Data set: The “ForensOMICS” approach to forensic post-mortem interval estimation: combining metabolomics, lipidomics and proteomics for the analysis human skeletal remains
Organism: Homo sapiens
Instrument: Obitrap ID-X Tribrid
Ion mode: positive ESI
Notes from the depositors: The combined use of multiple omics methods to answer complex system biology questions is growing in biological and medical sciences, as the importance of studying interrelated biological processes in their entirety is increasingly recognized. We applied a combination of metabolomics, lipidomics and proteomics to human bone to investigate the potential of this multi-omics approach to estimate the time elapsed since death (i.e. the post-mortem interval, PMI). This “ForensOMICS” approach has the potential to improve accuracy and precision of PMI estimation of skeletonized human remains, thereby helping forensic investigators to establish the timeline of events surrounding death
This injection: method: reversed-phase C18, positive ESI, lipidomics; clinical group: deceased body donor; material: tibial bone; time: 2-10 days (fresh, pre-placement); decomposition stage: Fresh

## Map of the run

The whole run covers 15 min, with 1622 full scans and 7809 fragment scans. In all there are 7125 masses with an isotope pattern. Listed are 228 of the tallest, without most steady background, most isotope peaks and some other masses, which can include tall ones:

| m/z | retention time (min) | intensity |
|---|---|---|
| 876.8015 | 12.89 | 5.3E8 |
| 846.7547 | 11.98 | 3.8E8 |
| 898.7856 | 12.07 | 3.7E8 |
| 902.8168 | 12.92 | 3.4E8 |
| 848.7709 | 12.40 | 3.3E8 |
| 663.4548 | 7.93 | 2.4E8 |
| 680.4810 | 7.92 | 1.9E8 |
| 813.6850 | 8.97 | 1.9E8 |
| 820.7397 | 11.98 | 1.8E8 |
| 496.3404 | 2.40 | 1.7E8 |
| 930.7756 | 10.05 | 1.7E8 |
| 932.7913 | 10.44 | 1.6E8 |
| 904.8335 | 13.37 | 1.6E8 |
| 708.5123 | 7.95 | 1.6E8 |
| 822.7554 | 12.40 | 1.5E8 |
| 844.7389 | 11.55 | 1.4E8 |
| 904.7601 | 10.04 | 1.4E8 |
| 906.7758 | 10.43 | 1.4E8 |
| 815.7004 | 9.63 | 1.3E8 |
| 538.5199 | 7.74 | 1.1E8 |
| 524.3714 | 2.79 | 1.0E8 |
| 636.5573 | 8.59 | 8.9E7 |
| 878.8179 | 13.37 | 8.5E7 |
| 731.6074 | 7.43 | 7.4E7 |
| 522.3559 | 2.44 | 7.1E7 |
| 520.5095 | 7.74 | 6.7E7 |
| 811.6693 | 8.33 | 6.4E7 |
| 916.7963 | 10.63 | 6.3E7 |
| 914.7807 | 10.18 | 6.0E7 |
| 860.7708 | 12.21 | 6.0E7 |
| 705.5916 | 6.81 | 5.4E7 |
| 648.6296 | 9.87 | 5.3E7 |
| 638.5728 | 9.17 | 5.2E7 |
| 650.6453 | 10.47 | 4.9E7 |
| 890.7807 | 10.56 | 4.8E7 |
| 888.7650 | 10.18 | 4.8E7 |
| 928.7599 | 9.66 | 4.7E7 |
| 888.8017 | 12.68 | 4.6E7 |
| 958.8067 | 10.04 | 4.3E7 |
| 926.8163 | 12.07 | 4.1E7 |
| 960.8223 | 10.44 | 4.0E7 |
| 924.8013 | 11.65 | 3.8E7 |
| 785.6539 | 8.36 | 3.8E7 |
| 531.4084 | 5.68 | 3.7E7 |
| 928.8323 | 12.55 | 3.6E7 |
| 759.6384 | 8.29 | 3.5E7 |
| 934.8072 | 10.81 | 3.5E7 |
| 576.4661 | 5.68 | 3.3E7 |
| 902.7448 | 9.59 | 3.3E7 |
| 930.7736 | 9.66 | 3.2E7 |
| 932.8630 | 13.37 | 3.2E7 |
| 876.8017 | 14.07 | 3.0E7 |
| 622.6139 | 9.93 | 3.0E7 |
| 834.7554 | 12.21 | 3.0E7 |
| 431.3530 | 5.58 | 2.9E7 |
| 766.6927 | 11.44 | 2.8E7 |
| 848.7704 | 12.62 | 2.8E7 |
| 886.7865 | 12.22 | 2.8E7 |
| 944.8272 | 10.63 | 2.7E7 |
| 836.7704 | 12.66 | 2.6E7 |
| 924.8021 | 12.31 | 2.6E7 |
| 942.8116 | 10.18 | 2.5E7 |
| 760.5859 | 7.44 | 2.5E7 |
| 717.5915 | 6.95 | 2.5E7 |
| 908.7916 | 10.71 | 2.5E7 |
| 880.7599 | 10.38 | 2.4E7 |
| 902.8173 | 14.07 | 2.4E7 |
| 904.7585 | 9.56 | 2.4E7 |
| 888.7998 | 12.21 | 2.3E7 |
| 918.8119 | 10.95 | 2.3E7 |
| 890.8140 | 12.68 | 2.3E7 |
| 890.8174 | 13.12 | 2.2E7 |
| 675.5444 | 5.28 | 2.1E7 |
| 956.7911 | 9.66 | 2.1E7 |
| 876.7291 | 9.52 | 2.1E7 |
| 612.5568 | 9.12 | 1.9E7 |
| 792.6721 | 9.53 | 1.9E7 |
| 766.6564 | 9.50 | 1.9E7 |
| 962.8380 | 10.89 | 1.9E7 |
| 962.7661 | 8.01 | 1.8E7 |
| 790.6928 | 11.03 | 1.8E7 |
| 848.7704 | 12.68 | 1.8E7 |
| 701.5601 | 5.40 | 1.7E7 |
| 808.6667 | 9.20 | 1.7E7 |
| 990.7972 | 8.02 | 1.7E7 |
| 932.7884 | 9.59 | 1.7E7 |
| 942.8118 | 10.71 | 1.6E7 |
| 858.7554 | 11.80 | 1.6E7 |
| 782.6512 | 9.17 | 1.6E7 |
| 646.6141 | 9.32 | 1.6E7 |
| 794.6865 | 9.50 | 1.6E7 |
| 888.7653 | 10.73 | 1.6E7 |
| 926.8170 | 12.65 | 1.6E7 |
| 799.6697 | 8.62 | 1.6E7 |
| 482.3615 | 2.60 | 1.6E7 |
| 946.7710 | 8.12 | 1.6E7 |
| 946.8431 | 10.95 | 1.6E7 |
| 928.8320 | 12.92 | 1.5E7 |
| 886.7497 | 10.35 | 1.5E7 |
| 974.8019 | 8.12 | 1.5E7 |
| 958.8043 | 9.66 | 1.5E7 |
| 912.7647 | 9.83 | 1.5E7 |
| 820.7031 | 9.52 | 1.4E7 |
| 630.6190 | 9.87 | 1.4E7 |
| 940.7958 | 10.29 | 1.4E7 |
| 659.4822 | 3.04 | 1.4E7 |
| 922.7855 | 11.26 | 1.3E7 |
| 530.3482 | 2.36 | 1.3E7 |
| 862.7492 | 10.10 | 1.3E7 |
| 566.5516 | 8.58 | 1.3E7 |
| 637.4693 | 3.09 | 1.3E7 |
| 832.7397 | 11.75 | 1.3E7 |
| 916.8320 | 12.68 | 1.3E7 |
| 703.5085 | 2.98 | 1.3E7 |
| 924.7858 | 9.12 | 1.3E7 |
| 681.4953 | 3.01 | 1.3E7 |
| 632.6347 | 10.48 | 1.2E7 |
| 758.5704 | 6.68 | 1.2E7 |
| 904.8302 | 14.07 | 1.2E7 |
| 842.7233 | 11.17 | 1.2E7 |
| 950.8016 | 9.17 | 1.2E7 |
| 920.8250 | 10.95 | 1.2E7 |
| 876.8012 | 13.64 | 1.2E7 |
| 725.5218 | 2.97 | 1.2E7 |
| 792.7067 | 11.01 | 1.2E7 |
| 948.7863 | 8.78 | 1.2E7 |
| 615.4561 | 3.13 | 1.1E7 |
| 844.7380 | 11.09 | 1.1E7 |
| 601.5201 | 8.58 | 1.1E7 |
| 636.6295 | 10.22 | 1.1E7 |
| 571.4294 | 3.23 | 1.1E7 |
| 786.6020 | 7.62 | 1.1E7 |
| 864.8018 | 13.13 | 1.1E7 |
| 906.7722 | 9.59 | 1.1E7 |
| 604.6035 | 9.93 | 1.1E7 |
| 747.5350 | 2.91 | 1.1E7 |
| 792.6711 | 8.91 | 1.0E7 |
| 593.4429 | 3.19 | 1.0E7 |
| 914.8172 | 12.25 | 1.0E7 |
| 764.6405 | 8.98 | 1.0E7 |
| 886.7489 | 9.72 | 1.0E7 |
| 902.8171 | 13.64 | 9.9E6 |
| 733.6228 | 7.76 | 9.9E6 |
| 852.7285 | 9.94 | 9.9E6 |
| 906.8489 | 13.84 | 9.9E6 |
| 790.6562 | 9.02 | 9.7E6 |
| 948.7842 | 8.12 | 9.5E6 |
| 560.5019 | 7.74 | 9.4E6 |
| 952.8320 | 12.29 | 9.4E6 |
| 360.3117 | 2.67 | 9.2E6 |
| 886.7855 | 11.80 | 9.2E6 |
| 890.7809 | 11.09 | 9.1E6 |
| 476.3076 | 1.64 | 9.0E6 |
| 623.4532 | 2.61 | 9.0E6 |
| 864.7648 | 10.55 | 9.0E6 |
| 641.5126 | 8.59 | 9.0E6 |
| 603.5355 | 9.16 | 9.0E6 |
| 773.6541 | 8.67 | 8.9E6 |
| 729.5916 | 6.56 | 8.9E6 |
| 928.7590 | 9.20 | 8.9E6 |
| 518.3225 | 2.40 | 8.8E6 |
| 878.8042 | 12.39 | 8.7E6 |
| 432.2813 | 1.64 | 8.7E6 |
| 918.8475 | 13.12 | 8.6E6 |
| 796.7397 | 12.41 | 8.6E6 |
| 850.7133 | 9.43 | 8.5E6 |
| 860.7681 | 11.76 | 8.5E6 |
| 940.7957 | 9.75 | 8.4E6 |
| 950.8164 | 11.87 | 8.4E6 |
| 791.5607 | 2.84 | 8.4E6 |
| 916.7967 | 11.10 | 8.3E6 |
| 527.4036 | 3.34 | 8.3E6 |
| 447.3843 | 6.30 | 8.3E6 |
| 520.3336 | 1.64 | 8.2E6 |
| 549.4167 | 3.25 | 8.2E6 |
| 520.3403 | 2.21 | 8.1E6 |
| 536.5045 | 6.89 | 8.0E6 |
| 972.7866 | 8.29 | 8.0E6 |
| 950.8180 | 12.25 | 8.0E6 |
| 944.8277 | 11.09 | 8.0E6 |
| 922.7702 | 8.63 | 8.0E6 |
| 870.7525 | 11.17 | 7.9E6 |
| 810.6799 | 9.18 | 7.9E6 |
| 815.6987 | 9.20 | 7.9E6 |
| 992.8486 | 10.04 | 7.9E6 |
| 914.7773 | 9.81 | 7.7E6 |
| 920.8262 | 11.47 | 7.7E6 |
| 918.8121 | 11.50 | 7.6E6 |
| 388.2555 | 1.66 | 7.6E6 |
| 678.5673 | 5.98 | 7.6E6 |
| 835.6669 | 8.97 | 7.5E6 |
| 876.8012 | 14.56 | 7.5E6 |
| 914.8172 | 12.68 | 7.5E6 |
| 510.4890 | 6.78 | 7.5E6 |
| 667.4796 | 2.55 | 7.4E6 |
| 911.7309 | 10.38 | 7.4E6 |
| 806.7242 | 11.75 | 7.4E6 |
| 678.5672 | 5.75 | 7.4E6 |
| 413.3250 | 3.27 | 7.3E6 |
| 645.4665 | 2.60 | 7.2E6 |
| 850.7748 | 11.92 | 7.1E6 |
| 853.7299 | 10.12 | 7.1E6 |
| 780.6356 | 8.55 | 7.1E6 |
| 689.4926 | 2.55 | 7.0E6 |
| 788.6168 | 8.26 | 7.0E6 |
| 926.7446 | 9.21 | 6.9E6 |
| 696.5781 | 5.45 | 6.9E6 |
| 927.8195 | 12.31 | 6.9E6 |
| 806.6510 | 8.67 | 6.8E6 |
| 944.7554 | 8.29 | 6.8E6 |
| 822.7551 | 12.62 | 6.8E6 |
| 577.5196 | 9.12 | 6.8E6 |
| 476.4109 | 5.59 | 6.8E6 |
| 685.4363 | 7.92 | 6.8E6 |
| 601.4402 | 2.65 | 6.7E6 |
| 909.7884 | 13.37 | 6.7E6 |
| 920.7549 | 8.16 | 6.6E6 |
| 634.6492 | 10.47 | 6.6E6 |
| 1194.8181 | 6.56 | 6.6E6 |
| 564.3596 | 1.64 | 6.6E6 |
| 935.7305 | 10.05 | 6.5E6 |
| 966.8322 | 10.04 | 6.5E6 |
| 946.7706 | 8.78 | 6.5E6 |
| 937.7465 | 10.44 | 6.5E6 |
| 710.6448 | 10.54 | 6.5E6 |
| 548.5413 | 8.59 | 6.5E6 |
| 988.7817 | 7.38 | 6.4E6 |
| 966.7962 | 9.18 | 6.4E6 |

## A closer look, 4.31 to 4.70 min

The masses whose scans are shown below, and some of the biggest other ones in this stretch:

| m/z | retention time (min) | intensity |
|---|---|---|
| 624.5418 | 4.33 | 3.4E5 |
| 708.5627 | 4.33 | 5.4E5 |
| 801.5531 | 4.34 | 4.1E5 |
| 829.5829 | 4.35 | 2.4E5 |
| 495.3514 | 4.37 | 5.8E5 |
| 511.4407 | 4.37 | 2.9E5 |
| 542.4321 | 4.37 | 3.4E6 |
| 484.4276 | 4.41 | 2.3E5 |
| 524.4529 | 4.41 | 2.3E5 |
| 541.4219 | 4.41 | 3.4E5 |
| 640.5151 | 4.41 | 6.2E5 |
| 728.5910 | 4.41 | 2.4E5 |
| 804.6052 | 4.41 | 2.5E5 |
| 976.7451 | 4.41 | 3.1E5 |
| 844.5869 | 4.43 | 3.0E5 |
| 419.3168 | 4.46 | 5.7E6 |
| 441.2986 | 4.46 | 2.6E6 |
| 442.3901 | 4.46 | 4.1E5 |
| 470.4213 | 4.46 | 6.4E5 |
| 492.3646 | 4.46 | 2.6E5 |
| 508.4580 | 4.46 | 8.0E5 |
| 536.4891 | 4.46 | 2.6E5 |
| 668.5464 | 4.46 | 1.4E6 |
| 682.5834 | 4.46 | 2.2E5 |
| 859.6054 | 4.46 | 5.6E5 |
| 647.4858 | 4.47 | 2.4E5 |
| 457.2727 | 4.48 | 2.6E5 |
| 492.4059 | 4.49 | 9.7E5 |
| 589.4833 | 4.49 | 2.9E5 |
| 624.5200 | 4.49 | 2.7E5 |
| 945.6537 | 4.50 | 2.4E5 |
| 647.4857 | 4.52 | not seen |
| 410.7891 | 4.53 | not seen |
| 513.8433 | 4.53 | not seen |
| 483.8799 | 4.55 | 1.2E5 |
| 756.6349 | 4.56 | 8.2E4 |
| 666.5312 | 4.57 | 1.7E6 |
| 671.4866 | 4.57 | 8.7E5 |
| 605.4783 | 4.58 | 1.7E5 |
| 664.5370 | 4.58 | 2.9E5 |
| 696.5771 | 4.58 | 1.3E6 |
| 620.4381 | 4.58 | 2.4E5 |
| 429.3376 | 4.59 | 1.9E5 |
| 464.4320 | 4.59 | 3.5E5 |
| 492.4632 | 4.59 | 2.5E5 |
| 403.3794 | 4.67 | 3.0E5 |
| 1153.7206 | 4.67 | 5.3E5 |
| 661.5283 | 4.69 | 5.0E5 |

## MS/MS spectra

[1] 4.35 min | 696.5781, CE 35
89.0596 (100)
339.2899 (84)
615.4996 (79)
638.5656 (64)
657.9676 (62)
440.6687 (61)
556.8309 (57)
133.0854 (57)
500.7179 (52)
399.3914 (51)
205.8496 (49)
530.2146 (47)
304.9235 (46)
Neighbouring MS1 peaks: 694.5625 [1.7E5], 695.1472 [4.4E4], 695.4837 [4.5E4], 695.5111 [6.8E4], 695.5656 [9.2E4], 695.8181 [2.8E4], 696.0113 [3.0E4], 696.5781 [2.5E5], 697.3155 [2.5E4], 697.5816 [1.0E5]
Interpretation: Best ion formula, uncertain: C41H78NO7+.

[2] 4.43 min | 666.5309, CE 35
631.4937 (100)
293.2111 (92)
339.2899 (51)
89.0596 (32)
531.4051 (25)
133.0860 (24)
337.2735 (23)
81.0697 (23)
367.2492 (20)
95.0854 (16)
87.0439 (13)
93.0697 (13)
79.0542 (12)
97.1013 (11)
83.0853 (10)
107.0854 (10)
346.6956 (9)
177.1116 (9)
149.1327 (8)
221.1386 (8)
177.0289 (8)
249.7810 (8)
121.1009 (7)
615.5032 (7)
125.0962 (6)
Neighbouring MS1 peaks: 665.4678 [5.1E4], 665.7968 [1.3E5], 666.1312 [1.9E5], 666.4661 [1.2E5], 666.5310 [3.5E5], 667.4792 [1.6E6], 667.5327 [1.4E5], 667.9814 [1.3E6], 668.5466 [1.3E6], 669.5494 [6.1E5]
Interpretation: Likely formula C39H68O7 ([M+NH4]+, ion C39H72NO7+). Confidence 0.80.
Peak assignments: m/z 631.4937 C39H67O6+ (H2O + NH3 lost) | m/z 339.2899 C21H39O3+ | m/z 337.2735 C21H37O3+ | m/z 293.2111 C18H29O3+ | m/z 149.1327 C11H17+ | m/z 125.0962 C8H13O+ | m/z 121.1009 C9H13+ | m/z 107.0854 C8H11+ | m/z 97.1013 C7H13+ | m/z 95.0854 C7H11+ | m/z 93.0697 C7H9+ | m/z 87.0439 C4H7O2+ | m/z 83.0853 C6H11+ | m/z 81.0697 C6H9+ | m/z 79.0542 C6H7+

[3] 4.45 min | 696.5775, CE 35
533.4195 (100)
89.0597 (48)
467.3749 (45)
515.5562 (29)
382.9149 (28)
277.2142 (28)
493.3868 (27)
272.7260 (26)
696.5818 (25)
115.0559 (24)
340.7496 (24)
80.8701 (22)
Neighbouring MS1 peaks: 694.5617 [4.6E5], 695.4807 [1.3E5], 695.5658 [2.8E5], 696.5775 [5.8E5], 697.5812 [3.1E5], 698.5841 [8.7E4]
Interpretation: Best ion formula, uncertain: C41H78NO7+. A better scan would help confirm this. Much of the strong signal is not assigned to this ion.

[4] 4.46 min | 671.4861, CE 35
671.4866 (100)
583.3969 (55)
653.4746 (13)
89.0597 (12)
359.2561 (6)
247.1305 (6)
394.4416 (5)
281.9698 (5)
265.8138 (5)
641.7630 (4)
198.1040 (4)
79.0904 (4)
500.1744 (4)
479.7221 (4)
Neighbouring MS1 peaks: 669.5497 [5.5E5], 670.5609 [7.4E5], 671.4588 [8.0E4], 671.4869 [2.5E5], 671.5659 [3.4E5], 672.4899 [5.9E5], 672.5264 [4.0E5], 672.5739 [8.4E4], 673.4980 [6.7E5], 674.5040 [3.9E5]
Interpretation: Elutes with scan 2, and together they fit one molecule, C39H68O7, as [M+NH4]+ there and [M+Na]+ here. Going by this scan only: By mass alone: 89.0597 C4H9O2+. Formula: undetermined. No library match. The spectrum may be mixed.

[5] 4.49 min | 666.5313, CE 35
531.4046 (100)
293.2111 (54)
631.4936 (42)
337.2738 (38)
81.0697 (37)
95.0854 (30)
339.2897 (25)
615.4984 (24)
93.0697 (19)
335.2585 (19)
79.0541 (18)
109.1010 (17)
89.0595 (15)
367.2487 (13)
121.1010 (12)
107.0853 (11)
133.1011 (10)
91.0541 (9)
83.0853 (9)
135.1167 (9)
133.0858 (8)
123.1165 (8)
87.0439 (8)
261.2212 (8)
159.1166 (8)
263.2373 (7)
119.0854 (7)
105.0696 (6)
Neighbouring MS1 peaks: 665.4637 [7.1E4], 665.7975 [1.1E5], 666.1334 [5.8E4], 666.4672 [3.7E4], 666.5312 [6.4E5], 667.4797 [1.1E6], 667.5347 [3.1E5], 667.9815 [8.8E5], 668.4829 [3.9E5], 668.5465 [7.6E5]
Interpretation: Likely formula C39H68O7 ([M+NH4]+, ion C39H72NO7+). Confidence 0.77.
Peak assignments: m/z 631.4936 C39H67O6+ (H2O + NH3 lost) | m/z 367.2487 C21H35O5+ | m/z 339.2897 C21H39O3+ | m/z 337.2738 C21H37O3+ | m/z 335.2585 C21H35O3+ | m/z 293.2111 C18H29O3+ | m/z 263.2373 C18H31O+ | m/z 261.2212 C18H29O+ | m/z 159.1166 C12H15+ | m/z 135.1167 C10H15+ | m/z 133.1011 C10H13+ | m/z 123.1165 C9H15+ | m/z 121.1010 C9H13+ | m/z 119.0854 C9H11+ | m/z 109.1010 C8H13+ | m/z 107.0853 C8H11+ | m/z 105.0696 C8H9+ | m/z 95.0854 C7H11+ | m/z 93.0697 C7H9+ | m/z 91.0541 C7H7+ | m/z 87.0439 C4H7O2+ | m/z 83.0853 C6H11+ | m/z 81.0697 C6H9+ | m/z 79.0541 C6H7+

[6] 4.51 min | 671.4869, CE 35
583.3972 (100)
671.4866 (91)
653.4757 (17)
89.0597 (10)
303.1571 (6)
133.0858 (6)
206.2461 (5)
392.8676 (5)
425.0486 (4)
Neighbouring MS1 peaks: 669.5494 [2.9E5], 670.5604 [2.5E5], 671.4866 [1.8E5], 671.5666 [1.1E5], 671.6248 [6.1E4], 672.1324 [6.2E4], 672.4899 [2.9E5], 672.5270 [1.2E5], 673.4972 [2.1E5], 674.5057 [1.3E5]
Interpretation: Comes out with scan 2, and together they fit one molecule, C39H68O7, as [M+NH4]+ there and [M+Na]+ here. Going by this scan only: By mass alone: 133.0858 C6H13O3+, 89.0597 C4H9O2+. Formula: undetermined. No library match. The spectrum may be mixed.

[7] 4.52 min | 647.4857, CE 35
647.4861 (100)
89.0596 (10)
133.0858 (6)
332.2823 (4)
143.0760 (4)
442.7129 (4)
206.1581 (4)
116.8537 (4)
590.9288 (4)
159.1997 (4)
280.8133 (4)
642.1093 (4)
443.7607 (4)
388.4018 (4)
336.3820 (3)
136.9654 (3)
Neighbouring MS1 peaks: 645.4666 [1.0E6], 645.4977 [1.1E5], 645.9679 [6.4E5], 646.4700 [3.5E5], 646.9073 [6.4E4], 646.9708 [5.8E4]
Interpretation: Best ion formula, uncertain: C37H68NaO7+. A better scan would help confirm this.

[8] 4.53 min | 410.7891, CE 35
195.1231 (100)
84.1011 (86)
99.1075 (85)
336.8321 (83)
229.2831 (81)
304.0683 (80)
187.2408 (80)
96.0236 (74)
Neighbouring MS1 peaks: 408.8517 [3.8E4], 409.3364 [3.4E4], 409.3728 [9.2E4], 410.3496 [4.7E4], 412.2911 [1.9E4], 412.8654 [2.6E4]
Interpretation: Likely inorganic or metal-containing ion. A better scan would help confirm this. Confidence 0.78.

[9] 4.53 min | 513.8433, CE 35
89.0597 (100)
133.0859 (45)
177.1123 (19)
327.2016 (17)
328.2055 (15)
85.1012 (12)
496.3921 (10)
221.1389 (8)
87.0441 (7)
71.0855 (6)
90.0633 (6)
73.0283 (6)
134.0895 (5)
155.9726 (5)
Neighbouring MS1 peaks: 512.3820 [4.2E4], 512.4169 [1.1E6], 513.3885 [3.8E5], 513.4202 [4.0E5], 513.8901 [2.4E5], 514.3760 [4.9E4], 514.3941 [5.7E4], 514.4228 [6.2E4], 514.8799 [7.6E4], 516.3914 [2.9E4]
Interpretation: Likely inorganic or metal-containing ion. A better scan would help confirm this. Confidence 0.78.

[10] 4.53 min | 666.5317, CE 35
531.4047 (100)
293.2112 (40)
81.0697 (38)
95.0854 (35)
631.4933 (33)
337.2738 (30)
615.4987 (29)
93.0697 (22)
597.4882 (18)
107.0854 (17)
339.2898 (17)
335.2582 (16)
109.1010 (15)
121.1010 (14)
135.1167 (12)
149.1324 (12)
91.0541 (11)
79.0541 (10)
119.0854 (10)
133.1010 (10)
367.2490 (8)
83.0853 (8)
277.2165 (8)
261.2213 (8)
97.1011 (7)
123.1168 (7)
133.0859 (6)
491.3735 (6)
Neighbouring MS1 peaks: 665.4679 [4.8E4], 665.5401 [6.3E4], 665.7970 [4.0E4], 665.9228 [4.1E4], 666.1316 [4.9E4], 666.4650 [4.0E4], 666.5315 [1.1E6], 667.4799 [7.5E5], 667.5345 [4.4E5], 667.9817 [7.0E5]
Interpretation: Likely formula C39H68O7 ([M+NH4]+, ion C39H72NO7+). Confidence 0.77.
Peak assignments: m/z 631.4933 C39H67O6+ (H2O + NH3 lost) | m/z 491.3735 C30H51O5+ | m/z 367.2490 C21H35O5+ | m/z 339.2898 C21H39O3+ | m/z 337.2738 C21H37O3+ | m/z 335.2582 C21H35O3+ | m/z 293.2112 C18H29O3+ | m/z 277.2165 C18H29O2+ | m/z 261.2213 C18H29O+ | m/z 149.1324 C11H17+ | m/z 135.1167 C10H15+ | m/z 133.1010 C10H13+ | m/z 123.1168 C9H15+ | m/z 121.1010 C9H13+ | m/z 119.0854 C9H11+ | m/z 109.1010 C8H13+ | m/z 107.0854 C8H11+ | m/z 97.1011 C7H13+ | m/z 95.0854 C7H11+ | m/z 93.0697 C7H9+ | m/z 91.0541 C7H7+ | m/z 83.0853 C6H11+ | m/z 81.0697 C6H9+ | m/z 79.0541 C6H7+

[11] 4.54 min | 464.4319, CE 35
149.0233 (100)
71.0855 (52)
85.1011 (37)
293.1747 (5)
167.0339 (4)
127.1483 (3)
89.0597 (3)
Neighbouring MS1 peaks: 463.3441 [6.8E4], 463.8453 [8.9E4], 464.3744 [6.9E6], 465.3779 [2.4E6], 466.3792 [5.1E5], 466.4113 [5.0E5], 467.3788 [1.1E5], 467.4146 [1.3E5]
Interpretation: The ion is C26H58NO5+. A better scan would help confirm this. The spectrum may be mixed.

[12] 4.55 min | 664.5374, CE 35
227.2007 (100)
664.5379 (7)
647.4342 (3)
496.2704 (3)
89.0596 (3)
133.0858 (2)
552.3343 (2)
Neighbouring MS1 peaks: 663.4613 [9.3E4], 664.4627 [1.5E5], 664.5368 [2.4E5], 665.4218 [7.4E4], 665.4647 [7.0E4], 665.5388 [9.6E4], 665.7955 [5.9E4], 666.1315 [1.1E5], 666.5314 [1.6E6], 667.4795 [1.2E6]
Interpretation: Ranked ion formulas (unconfirmed): C36H74NO9+, score 0.52. If right, neutral C36H70O9, [M+NH4]+. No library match.

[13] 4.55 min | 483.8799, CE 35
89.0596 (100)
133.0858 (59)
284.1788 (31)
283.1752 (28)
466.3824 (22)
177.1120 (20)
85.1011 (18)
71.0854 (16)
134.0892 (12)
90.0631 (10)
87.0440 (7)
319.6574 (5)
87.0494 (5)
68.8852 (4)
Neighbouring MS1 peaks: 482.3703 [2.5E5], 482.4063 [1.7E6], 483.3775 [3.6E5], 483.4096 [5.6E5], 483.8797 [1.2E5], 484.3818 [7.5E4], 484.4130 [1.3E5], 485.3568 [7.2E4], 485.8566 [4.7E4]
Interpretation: By mass alone: 133.0858 C6H13O3+, 89.0596 C4H9O2+, 87.0440 C4H7O2+, 85.1011 C6H13+, 71.0854 C5H11+. Formula: undetermined. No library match. The spectrum may be mixed.

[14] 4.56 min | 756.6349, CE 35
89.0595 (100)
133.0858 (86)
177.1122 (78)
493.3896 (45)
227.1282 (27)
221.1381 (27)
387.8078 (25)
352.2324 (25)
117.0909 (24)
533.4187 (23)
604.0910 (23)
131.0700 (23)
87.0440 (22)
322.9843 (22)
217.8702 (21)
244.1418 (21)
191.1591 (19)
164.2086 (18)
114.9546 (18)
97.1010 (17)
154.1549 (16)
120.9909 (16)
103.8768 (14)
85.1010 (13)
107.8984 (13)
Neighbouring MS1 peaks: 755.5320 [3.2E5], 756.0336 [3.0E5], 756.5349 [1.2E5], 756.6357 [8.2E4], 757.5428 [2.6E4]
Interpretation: Best ion formula, uncertain: C44H86NO8+. Confidence 0.56. The spectrum may be mixed.
Peak assignments: m/z 352.2324 C16H34NO7+ | m/z 227.1282 C12H19O4+ | m/z 131.0700 C6H11O3+ | m/z 117.0909 C6H13O2+ | m/z 97.1010 C7H13+ | m/z 87.0440 C4H7O2+ | m/z 85.1010 C6H13+

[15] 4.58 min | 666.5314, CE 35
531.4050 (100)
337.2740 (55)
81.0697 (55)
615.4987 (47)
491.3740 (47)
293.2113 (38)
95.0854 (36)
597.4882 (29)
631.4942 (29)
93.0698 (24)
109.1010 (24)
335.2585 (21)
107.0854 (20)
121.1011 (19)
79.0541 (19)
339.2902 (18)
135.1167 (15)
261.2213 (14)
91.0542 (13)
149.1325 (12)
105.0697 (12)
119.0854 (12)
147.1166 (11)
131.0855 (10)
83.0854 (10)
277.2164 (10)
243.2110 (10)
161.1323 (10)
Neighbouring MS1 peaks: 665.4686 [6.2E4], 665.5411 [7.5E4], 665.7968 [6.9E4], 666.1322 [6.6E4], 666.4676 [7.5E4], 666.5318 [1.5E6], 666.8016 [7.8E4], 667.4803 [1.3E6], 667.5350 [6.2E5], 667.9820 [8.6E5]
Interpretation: Best ion formula, uncertain: C39H72NO7+. Confidence 0.74.
Peak assignments: m/z 631.4942 C39H67O6+ (H2O + NH3 lost) | m/z 491.3740 C30H51O5+ | m/z 339.2902 C21H39O3+ | m/z 337.2740 C21H37O3+ | m/z 335.2585 C21H35O3+ | m/z 293.2113 C18H29O3+ | m/z 277.2164 C18H29O2+ | m/z 261.2213 C18H29O+ | m/z 243.2110 C18H27+ | m/z 161.1323 C12H17+ | m/z 149.1325 C11H17+ | m/z 147.1166 C11H15+ | m/z 135.1167 C10H15+ | m/z 131.0855 C10H11+ | m/z 121.1011 C9H13+ | m/z 119.0854 C9H11+ | m/z 109.1010 C8H13+ | m/z 107.0854 C8H11+ | m/z 105.0697 C8H9+ | m/z 95.0854 C7H11+ | m/z 93.0698 C7H9+ | m/z 91.0542 C7H7+ | m/z 83.0854 C6H11+ | m/z 81.0697 C6H9+ | m/z 79.0541 C6H7+

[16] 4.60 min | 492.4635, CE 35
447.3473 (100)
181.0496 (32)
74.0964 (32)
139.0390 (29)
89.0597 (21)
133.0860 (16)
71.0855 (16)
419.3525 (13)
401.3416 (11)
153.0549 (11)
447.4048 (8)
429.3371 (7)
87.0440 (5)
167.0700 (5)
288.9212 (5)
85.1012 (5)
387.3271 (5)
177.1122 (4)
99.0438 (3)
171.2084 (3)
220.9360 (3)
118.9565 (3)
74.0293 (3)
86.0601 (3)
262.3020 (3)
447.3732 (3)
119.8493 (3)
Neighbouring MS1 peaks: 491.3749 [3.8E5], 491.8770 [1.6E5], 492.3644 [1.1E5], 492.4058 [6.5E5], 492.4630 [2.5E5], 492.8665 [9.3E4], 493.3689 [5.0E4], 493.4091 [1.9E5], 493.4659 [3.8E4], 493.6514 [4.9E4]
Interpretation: Best ion formula, uncertain: C28H62NO5+. The spectrum may be mixed.

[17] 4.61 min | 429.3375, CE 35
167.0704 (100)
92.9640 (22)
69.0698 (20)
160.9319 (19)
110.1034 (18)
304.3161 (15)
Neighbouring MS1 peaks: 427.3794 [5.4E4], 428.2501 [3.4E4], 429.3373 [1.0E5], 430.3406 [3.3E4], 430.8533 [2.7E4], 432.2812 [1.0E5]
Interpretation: Best ion formula, uncertain: C28H45O3+. Confidence 0.50.
Peak assignments: m/z 167.0704 C9H11O3+ | m/z 69.0698 C5H9+

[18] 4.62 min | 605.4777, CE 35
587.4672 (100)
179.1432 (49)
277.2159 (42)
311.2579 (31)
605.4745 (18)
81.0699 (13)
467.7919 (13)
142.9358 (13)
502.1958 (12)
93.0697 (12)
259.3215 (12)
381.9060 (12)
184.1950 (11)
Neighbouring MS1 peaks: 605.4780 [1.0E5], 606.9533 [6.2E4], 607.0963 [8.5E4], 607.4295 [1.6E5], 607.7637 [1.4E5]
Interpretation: The ion is C37H65O6+. Confidence 0.97. Likely class: Glycerolipids.
Peak assignments: m/z 605.4745 C37H65O6+ (precursor) | m/z 587.4672 C37H63O5+ (H2O lost) | m/z 311.2579 C19H35O3+ | m/z 277.2159 C18H29O2+ | m/z 179.1432 C12H19O+ | m/z 93.0697 C7H9+ | m/z 81.0699 C6H9+

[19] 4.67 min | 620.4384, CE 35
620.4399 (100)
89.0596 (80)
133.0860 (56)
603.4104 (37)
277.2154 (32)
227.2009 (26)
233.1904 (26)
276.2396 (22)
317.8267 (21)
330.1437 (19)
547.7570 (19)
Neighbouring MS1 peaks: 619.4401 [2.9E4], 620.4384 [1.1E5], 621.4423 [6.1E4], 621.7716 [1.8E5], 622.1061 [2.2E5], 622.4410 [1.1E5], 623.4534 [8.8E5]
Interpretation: Likely formula C32H58O10 ([M+NH4]+, ion C32H62NO10+). Confidence 0.93.
Ranked candidates for C32H58O10 [M+NH4]+: Igepal CA, CC(C)(C)CC(C)(C)c1ccc(OCCOCCOCCOCCOCCOCCOCCOCCOCCO)cc1, p=36% | CCCCCCCCc1ccc(OCCOCCOCCOCCOCCOCCOCCOCCOCCO)cc1, p=17% | CCCCCCCCc1ccccc1OCCOCCOCCOCCOCCOCCOCCOCCOCCO, p=3% | other, p=44%
Peak assignments: m/z 620.4399 C32H62NO10+ (precursor) | m/z 603.4104 C32H59O10+ (NH3 lost) | m/z 277.2154 C18H29O2+ | m/z 233.1904 C16H25O+ | m/z 227.2009 C14H27O2+ | m/z 133.0860 C6H13O3+ | m/z 89.0596 C4H9O2+

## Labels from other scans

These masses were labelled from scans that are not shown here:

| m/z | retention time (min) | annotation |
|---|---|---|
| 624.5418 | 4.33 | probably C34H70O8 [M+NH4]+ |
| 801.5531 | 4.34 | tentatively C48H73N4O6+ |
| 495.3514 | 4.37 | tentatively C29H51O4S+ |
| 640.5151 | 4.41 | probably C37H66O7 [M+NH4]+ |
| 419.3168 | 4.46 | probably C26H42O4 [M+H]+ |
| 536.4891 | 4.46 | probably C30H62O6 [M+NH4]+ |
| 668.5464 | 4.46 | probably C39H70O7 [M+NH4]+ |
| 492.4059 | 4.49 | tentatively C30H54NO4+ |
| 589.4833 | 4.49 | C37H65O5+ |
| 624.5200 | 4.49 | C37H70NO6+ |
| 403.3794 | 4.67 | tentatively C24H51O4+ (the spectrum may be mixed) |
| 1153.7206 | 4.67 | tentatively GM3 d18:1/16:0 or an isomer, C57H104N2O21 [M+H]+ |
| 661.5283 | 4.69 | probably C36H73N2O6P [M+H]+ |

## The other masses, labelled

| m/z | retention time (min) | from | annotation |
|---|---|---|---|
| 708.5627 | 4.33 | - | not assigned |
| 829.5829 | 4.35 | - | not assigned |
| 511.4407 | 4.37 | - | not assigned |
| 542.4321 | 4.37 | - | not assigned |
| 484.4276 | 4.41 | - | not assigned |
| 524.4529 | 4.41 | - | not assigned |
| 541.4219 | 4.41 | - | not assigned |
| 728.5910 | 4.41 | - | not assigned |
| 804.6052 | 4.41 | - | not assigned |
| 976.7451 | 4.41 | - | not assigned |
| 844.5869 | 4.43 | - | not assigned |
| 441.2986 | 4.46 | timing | probably [M+Na]+ of the molecule that gives 419.3168 (C26H42O4) |
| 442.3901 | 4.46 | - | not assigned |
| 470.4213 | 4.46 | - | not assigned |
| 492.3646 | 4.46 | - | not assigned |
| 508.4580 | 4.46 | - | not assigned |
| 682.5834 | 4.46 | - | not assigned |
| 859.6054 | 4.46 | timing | probably [2M+Na]+ of the molecule that gives 419.3168 (C26H42O4) |
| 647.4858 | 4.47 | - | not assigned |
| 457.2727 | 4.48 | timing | probably [M+K]+ of the molecule that gives 419.3168 (C26H42O4) |
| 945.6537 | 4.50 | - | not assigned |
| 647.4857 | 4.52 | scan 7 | tentatively C37H68NaO7+ (not in the survey scan, so doubtful) |
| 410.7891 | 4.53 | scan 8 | probably an inorganic or metal-containing ion (not in the survey scan, so doubtful) |
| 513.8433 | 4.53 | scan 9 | probably an inorganic or metal-containing ion (not in the survey scan, so doubtful) |
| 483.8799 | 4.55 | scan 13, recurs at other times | not assigned (perhaps background, or a peak's tail) |
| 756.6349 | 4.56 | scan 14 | tentatively C44H86NO8+ (the spectrum may be mixed) |
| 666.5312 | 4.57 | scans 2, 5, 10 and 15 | probably C39H68O7 [M+NH4]+ |
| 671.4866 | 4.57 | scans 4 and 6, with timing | probably [M+Na]+ of the molecule that gives 666.5312 (C39H68O7) |
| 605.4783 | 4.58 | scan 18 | C37H65O6+ |
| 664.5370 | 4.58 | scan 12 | not assigned |
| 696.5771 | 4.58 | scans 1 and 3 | tentatively C41H78NO7+ |
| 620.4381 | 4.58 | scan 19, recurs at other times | probably C32H58O10 [M+NH4]+ (perhaps background, or a peak's tail) |
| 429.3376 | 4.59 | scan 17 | tentatively C28H45O3+ |
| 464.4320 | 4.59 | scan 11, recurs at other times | probably C26H58NO5+ (the spectrum may be mixed) (perhaps background, or a peak's tail) |
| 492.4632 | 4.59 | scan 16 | tentatively C28H62NO5+ (the spectrum may be mixed) |

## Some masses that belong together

- At 4.46 min, 4 masses probably come from one molecule, C26H42O4: 419.3168 [M+H]+, 441.2986 [M+Na]+, 457.2727 [M+K]+ and 859.6054 [2M+Na]+.
- At 4.57 min, 2 masses probably come from one molecule, C39H68O7: 666.5312 [M+NH4]+ and 671.4866 [M+Na]+.